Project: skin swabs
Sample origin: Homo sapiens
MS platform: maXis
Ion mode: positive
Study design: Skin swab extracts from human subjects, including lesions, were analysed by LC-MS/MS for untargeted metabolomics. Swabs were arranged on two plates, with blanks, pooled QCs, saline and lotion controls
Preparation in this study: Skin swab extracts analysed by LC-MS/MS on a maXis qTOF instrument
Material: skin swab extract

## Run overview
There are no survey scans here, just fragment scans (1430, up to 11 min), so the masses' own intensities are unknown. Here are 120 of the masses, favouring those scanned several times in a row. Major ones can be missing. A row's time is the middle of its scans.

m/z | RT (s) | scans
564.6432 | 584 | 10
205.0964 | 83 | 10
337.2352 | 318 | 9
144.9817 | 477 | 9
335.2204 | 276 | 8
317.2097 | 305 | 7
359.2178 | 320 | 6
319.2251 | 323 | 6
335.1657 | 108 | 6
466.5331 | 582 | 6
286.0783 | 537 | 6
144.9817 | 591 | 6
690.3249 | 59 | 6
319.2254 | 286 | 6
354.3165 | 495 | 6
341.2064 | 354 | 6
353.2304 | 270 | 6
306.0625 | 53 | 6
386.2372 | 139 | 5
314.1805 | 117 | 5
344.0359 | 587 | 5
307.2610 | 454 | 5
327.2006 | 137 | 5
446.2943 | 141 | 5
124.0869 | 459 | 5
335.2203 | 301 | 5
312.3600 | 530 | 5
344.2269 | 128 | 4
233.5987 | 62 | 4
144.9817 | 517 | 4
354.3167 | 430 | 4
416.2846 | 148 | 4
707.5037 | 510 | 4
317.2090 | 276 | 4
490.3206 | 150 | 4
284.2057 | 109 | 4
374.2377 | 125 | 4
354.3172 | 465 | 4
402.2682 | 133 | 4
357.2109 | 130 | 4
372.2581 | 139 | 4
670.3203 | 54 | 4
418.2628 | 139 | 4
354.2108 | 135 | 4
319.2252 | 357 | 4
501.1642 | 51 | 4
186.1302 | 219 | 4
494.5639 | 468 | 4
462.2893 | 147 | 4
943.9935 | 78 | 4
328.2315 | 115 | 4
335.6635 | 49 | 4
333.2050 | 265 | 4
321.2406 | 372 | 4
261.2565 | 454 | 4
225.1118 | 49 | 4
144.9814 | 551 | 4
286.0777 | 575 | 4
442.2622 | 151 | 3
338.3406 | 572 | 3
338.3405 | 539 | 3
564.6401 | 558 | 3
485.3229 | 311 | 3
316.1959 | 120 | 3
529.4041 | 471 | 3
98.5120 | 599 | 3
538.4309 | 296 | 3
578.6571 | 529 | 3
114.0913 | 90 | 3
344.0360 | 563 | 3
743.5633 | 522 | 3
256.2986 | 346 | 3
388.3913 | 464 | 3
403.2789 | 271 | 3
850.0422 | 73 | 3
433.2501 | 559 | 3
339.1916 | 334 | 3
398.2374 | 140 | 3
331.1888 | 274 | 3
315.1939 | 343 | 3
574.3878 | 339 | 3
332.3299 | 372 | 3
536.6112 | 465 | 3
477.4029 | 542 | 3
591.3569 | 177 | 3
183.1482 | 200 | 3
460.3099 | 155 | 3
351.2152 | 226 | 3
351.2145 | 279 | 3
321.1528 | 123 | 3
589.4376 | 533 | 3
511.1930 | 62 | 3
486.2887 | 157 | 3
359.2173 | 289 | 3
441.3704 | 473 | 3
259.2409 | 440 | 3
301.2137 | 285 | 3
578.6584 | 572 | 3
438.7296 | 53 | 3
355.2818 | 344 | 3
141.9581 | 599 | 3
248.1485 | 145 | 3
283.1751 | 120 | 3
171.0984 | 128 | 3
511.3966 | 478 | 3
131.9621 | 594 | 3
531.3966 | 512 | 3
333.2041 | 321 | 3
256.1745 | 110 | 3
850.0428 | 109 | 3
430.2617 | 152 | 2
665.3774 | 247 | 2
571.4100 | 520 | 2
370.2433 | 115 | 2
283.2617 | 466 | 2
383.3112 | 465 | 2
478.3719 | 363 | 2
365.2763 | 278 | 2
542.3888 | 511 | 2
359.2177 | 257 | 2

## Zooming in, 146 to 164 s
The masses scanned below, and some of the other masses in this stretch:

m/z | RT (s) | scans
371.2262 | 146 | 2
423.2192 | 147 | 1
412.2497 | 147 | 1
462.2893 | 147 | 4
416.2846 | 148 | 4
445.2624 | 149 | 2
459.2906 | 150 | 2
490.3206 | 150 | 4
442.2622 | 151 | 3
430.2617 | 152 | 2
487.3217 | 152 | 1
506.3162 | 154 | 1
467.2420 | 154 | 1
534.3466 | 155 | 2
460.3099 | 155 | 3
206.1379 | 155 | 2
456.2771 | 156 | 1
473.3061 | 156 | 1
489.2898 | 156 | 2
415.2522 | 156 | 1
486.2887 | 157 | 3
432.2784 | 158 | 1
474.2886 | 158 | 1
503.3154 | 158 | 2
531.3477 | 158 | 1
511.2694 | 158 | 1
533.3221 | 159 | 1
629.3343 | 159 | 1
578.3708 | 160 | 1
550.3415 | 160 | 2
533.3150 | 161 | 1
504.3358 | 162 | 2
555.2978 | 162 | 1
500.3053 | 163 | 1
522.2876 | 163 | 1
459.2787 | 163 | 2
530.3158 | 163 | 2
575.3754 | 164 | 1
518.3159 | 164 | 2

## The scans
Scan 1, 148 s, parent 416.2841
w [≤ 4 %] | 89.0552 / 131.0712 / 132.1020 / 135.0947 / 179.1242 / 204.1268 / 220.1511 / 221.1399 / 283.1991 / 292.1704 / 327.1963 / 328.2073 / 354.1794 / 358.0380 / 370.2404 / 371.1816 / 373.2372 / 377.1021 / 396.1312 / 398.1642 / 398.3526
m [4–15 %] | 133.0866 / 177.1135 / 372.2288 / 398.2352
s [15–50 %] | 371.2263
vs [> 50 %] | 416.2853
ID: Losses from the precursor: C2H7N to 371.2263. Ranked ion formulas (unconfirmed): C22H42NO4S+, score 0.26.

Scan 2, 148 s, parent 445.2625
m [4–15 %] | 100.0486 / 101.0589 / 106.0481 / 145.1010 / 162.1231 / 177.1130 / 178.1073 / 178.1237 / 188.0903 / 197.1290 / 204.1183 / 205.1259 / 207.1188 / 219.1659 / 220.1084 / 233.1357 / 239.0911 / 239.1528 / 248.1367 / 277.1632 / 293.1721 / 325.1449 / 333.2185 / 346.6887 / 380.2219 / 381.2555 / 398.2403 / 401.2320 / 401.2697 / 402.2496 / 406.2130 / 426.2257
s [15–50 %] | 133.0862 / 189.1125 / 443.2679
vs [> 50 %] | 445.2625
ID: Composition C19H41O11+; not identified further. Another ion of the same compound would help confirm this.

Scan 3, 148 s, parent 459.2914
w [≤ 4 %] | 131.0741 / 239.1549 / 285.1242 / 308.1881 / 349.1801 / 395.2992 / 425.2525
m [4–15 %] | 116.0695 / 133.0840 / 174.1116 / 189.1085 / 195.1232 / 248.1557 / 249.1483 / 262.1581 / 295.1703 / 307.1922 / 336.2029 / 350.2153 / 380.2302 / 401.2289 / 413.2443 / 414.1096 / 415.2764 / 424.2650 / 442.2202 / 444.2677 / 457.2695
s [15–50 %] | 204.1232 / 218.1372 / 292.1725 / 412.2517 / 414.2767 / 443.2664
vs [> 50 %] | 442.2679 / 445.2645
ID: Ion formula probably C19H43N2O10+. Another ion of the same compound would help confirm this.

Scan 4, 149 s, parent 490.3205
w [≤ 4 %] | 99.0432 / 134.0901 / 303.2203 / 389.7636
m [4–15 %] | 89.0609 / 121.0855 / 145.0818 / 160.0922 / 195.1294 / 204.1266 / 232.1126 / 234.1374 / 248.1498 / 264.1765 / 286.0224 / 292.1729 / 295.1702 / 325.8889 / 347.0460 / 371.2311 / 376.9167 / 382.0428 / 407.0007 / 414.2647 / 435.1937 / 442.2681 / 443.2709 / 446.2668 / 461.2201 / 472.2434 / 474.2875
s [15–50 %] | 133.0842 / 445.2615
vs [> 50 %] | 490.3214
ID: Losses from the precursor: C2H7N to 445.2615. Small ions: 121.0855 C5H13O3+, 89.0609 C4H9O2+. Possible markers: 89.0609 (polyethylene glycol unit).

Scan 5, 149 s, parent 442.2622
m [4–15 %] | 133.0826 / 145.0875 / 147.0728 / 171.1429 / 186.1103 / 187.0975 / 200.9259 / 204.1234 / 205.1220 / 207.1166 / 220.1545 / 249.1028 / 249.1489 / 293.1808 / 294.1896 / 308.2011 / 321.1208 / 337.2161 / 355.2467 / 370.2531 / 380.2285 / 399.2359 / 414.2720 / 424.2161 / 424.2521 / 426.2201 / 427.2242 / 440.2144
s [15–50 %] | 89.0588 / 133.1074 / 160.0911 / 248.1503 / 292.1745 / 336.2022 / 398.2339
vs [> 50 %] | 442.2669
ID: C19H40NO10+; most likely C19H39NO10 as [M+H]+. No structure assigned. A better scan would help confirm this.
Peak formulas, by exact mass:
  89.0588 = C4H9O2+
  145.0875 = C7H13O3+
  186.1103 = C9H16NO3+
  187.0975 = C9H15O4+
  204.1234 = C9H18NO4+
  205.1220 = C13H17O2+
  207.1166 = C16H15+
  220.1545 = C10H22NO4+
  248.1503 = C11H22NO5+ (C8H18O5 lost)
  292.1745 = C13H26NO6+ (C6H14O4 lost)
  294.1896 = C13H28NO6+ (C6H12O4 lost)
  336.2022 = C15H30NO7+ (C4H10O3 lost)
  380.2285 = C17H34NO8+ (C2H6O2 lost)
  398.2339 = C17H36NO9+ (C2H4O lost)
  414.2720 = C18H40NO9+ (CO lost)
  424.2521 = C19H38NO9+ (H2O lost)
  442.2669 = precursor
Candidates for C19H39NO10 [M+H]+, with the chance of each:
  13% O=CN(CCOCCOCCOCCO)CCOCCOCCOCCOCCO (in silico)
  87% something else

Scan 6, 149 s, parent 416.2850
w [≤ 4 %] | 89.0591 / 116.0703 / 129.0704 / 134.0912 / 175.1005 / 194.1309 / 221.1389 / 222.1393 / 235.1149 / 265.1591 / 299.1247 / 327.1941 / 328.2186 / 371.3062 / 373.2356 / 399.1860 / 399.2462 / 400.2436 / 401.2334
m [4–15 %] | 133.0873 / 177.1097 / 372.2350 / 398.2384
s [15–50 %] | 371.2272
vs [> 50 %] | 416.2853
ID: Losses from the precursor: C2H7N to 371.2272. Small ions: 89.0591 C4H9O2+.

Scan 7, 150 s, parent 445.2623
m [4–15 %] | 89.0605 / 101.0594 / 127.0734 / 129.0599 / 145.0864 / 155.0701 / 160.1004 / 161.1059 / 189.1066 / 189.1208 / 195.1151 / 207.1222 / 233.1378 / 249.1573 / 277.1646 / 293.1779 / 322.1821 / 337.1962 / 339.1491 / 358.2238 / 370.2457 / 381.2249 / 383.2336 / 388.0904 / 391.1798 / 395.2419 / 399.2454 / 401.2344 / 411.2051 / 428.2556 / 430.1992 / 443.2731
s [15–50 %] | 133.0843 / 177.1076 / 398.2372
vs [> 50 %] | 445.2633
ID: Composition C19H41O11+; not identified further. Another ion of the same compound would help confirm this.

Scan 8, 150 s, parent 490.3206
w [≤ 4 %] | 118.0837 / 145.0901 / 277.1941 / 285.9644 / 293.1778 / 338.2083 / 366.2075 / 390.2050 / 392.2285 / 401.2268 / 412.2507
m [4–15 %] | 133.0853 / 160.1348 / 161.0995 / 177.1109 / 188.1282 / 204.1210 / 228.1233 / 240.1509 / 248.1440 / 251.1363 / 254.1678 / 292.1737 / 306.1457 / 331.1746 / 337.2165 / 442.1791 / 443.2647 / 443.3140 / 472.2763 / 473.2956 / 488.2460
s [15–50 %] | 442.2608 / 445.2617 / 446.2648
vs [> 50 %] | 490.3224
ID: Losses from the precursor: NH3 to 473.2956, C2H7N to 445.2617. Small ions: 160.1348 C8H18NO2+.

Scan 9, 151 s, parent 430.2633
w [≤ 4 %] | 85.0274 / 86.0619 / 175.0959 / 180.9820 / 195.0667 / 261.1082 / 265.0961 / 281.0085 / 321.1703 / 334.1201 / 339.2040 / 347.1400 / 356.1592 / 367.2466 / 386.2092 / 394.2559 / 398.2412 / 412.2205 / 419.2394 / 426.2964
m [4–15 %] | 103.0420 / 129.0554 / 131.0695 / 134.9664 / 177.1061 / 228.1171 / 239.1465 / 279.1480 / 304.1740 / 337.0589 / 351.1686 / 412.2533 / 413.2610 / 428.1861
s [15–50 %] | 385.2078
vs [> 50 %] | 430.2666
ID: Losses from the precursor: H2O to 412.2533, C2H7N to 385.2078.

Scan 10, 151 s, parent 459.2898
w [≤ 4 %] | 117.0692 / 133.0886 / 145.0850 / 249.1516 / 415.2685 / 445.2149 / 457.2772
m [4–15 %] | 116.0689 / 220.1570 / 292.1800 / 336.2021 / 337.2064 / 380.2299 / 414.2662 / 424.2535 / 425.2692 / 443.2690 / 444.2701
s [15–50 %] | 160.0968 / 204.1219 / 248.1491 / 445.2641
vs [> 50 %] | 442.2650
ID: Comes out with scan 5, and together they fit one molecule, C19H39NO10, as [M+H]+ there and [M+NH4]+ here. So this ion is probably C19H43N2O10+.
Peak formulas, by exact mass:
  116.0689 = C5H10NO2+
  160.0968 = C7H14NO3+
  204.1219 = C9H18NO4+
  248.1491 = C11H22NO5+
  380.2299 = C17H34NO8+
  414.2662 = C18H40NO9+ (CH3NO lost)
  424.2535 = C19H38NO9+ (H2O + NH3 lost)
  442.2650 = C19H40NO10+ (NH3 lost)

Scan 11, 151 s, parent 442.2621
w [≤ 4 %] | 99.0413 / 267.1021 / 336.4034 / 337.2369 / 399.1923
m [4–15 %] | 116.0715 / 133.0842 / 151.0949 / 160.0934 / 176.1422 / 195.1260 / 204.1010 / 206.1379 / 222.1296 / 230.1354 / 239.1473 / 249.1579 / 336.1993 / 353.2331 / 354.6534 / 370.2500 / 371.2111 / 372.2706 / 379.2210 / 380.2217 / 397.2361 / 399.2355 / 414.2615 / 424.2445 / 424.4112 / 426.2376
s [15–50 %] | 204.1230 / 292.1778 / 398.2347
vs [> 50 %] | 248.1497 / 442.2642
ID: C19H40NO10+; most likely C19H39NO10 as [M+H]+. No structure assigned. A better scan would help confirm this.
Peak formulas, by exact mass:
  116.0715 = C5H10NO2+
  133.0842 = C6H13O3+
  151.0949 = C6H15O4+
  176.1422 = C12H18N+
  204.1010 = C12H14NO2+
  204.1230 = C9H18NO4+
  206.1379 = C9H20NO4+
  222.1296 = C16H16N+
  239.1473 = C10H23O6+
  248.1497 = C11H22NO5+ (C8H18O5 lost)
  292.1778 = C13H26NO6+ (C6H14O4 lost)
  336.1993 = C15H30NO7+ (C4H10O3 lost)
  398.2347 = C17H36NO9+ (C2H4O lost)
  426.2376 = C18H36NO10+ (CH4 lost)
  442.2642 = precursor
Candidates for C19H39NO10 [M+H]+, with the chance of each:
  13% O=CN(CCOCCOCCOCCO)CCOCCOCCOCCOCCO (in silico)
  87% something else

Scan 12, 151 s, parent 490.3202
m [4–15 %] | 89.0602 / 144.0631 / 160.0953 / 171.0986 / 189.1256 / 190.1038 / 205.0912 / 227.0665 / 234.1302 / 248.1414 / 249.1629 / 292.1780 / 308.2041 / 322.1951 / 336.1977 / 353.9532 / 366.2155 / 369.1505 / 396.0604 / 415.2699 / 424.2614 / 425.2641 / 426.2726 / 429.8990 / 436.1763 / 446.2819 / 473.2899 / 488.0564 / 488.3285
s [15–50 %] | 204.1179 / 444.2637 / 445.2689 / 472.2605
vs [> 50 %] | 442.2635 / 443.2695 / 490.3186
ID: Losses from the precursor: NH3 to 473.2899. Small ions: 89.0602 C4H9O2+.

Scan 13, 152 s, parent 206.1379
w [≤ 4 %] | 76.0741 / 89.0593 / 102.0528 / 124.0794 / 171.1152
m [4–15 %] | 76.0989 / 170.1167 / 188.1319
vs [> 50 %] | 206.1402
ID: [M+H]+ of C9H19NO4; best candidate, uncertain: Dexpanthenol, CC(C)(CO)C(O)C(=O)NCCCO.

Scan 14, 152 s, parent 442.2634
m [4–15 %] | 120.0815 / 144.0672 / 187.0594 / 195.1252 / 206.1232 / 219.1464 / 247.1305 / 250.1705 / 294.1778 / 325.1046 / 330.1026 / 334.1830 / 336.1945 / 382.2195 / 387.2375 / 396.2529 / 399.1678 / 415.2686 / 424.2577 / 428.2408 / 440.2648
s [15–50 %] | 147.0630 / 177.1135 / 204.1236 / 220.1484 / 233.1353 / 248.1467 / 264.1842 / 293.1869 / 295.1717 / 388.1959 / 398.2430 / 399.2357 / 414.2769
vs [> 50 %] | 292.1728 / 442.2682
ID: Ion formula probably C19H40NO10+. A better scan would help confirm this.

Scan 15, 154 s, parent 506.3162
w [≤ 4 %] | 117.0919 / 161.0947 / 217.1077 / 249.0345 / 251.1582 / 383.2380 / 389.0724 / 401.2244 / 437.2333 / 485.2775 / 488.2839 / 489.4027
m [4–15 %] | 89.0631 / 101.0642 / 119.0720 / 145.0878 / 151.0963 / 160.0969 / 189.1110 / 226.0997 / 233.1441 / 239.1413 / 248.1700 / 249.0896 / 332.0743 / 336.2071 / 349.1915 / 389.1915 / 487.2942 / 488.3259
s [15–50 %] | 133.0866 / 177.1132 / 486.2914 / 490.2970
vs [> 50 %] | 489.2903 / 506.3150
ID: C21H48NO12+; most likely C21H44O12 as [M+NH4]+. No structure assigned. Class: Glycerolipids. A better scan would help confirm this.
Peak formulas, by exact mass:
  133.0866 = C6H13O3+
  151.0963 = C6H15O4+
  160.0969 = C7H14NO3+
  177.1132 = C8H17O4+
  189.1110 = C9H17O4+
  239.1413 = C17H19O+
  489.2903 = C21H45O12+ (NH3 lost)
  506.3150 = precursor
Candidates for C21H44O12 [M+NH4]+, with the chance of each:
  6% OCCOCCOCCOCCOCCOCC(O)COCCOCCOCCOCCO (in silico)
  4% OCCOCCOCCOCCOCCOCCOCC(O)COCCOCCOCCO (in silico)
  90% something else

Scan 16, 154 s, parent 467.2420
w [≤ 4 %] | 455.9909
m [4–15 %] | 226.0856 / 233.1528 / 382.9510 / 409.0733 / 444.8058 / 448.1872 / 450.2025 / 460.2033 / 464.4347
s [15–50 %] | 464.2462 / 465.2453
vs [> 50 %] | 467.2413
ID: Ion formula probably C19H40NaO11+. Another ion of the same compound would help confirm this.

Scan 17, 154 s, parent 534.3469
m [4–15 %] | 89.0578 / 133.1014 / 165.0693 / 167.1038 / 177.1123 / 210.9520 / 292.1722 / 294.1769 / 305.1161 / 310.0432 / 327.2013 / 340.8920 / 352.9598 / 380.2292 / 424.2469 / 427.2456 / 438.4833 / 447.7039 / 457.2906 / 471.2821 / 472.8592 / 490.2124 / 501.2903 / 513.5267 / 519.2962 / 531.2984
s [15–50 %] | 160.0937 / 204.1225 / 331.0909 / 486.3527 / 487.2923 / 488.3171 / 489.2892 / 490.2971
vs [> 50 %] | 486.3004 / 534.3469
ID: Losses from the precursor: C2H7N to 489.2892. Small ions: 89.0578 C4H9O2+. Possible markers: 89.0578 (polyethylene glycol unit).

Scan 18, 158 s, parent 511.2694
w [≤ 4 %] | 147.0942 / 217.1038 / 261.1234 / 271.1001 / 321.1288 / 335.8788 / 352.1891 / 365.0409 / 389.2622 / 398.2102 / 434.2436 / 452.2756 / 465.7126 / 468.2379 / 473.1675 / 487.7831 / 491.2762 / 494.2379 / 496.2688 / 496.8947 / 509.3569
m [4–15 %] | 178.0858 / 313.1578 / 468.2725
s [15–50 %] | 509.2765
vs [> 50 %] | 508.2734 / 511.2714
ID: Elutes with scan 15, and the two masses fit one molecule, C21H44O12, as [M+NH4]+ there and [M+Na]+ here. So this ion is probably C21H44NaO12+.

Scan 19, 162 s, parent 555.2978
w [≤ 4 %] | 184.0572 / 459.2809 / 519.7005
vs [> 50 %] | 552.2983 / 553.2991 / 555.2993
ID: Composition C23H48NaO13+; not identified further. Another ion of the same compound would help confirm this. Some main peaks are unassigned, so the spectrum may be mixed.

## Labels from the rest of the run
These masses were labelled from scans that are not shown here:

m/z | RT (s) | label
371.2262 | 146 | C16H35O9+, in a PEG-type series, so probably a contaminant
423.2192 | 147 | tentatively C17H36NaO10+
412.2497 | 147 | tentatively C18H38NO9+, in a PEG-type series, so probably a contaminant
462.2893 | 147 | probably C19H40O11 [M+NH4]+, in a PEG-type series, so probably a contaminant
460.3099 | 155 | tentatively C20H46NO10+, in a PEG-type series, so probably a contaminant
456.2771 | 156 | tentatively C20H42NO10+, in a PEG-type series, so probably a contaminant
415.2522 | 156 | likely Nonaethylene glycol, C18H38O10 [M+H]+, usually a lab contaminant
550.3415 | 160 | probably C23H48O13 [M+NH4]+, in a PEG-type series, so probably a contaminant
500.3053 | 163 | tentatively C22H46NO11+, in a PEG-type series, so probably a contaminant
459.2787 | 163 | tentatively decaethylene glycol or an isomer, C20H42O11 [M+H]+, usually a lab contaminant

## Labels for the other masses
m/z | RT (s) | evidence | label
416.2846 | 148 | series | probably an ethoxylated polymer, one of a series with steps of C2H4O
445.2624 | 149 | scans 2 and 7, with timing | probably [M+H]+ of the molecule that gives 462.2893 (C19H40O11), in a PEG-type series, so probably a contaminant
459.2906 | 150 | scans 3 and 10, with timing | probably [M+NH4]+ of the molecule that gives 442.2622 (C19H39NO10), in a PEG-type series, so probably a contaminant
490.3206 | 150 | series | probably an ethoxylated polymer, one of a series with steps of C2H4O
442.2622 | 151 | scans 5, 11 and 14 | probably C19H39NO10 [M+H]+, in a PEG-type series, so probably a contaminant
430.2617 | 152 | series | probably an ethoxylated polymer, one of a series with steps of C2H4O
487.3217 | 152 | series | probably an ethoxylated polymer, one of a series with steps of C2H4O
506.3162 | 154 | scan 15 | probably C21H44O12 [M+NH4]+, in a PEG-type series, so probably a contaminant
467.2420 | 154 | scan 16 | tentatively C19H40NaO11+
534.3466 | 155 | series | probably an ethoxylated polymer, one of a series with steps of C2H4O
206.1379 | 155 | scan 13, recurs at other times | tentatively Dexpanthenol, C9H19NO4 [M+H]+ (perhaps background, or a peak's tail)
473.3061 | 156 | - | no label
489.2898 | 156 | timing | probably [M+H]+ of the molecule that gives 506.3162 (C21H44O12), in a PEG-type series, so probably a contaminant
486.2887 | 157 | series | probably an ethoxylated polymer, one of a series with steps of C2H4O
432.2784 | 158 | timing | probably [M+NH4]+ of the molecule that gives 415.2522 (likely Nonaethylene glycol), usually a lab contaminant
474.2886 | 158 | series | probably an ethoxylated polymer, one of a series with steps of C2H4O
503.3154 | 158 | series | probably an ethoxylated polymer, one of a series with steps of C2H4O
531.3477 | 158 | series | probably an ethoxylated polymer, one of a series with steps of C2H4O
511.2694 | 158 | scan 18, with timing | probably [M+Na]+ of the molecule that gives 506.3162 (C21H44O12), in a PEG-type series, so probably a contaminant
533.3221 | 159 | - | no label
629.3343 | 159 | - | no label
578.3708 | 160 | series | probably an ethoxylated polymer, one of a series with steps of C2H4O
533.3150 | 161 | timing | probably [M+H]+ of the molecule that gives 550.3415 (C23H48O13), in a PEG-type series, so probably a contaminant
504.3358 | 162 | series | probably an ethoxylated polymer, one of a series with steps of C2H4O
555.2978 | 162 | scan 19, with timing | probably [M+Na]+ of the molecule that gives 550.3415 (C23H48O13), in a PEG-type series, so probably a contaminant
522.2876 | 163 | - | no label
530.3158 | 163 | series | probably an ethoxylated polymer, one of a series with steps of C2H4O
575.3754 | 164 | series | probably an ethoxylated polymer, one of a series with steps of C2H4O
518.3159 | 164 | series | probably an ethoxylated polymer, one of a series with steps of C2H4O

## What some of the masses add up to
- At 147 s, 2 masses probably come from one molecule, C19H40O11, in a PEG-type series, so probably a contaminant: 462.2893 [M+NH4]+ and 445.2624 [M+H]+.
- At 151 s, 2 masses probably come from one molecule, C19H39NO10, in a PEG-type series, so probably a contaminant: 442.2622 [M+H]+ and 459.2906 [M+NH4]+.
- At 154 s, 3 masses probably come from one molecule, C21H44O12, in a PEG-type series, so probably a contaminant: 506.3162 [M+NH4]+, 489.2898 [M+H]+ and 511.2694 [M+Na]+.
- At 156 s, 2 masses probably come from one molecule, likely Nonaethylene glycol (C18H38O10), usually a lab contaminant: 415.2522 [M+H]+ and 432.2784 [M+NH4]+.
- At 160 s, 3 masses probably come from one molecule, C23H48O13, in a PEG-type series, so probably a contaminant: 550.3415 [M+NH4]+, 533.3150 [M+H]+ and 555.2978 [M+Na]+.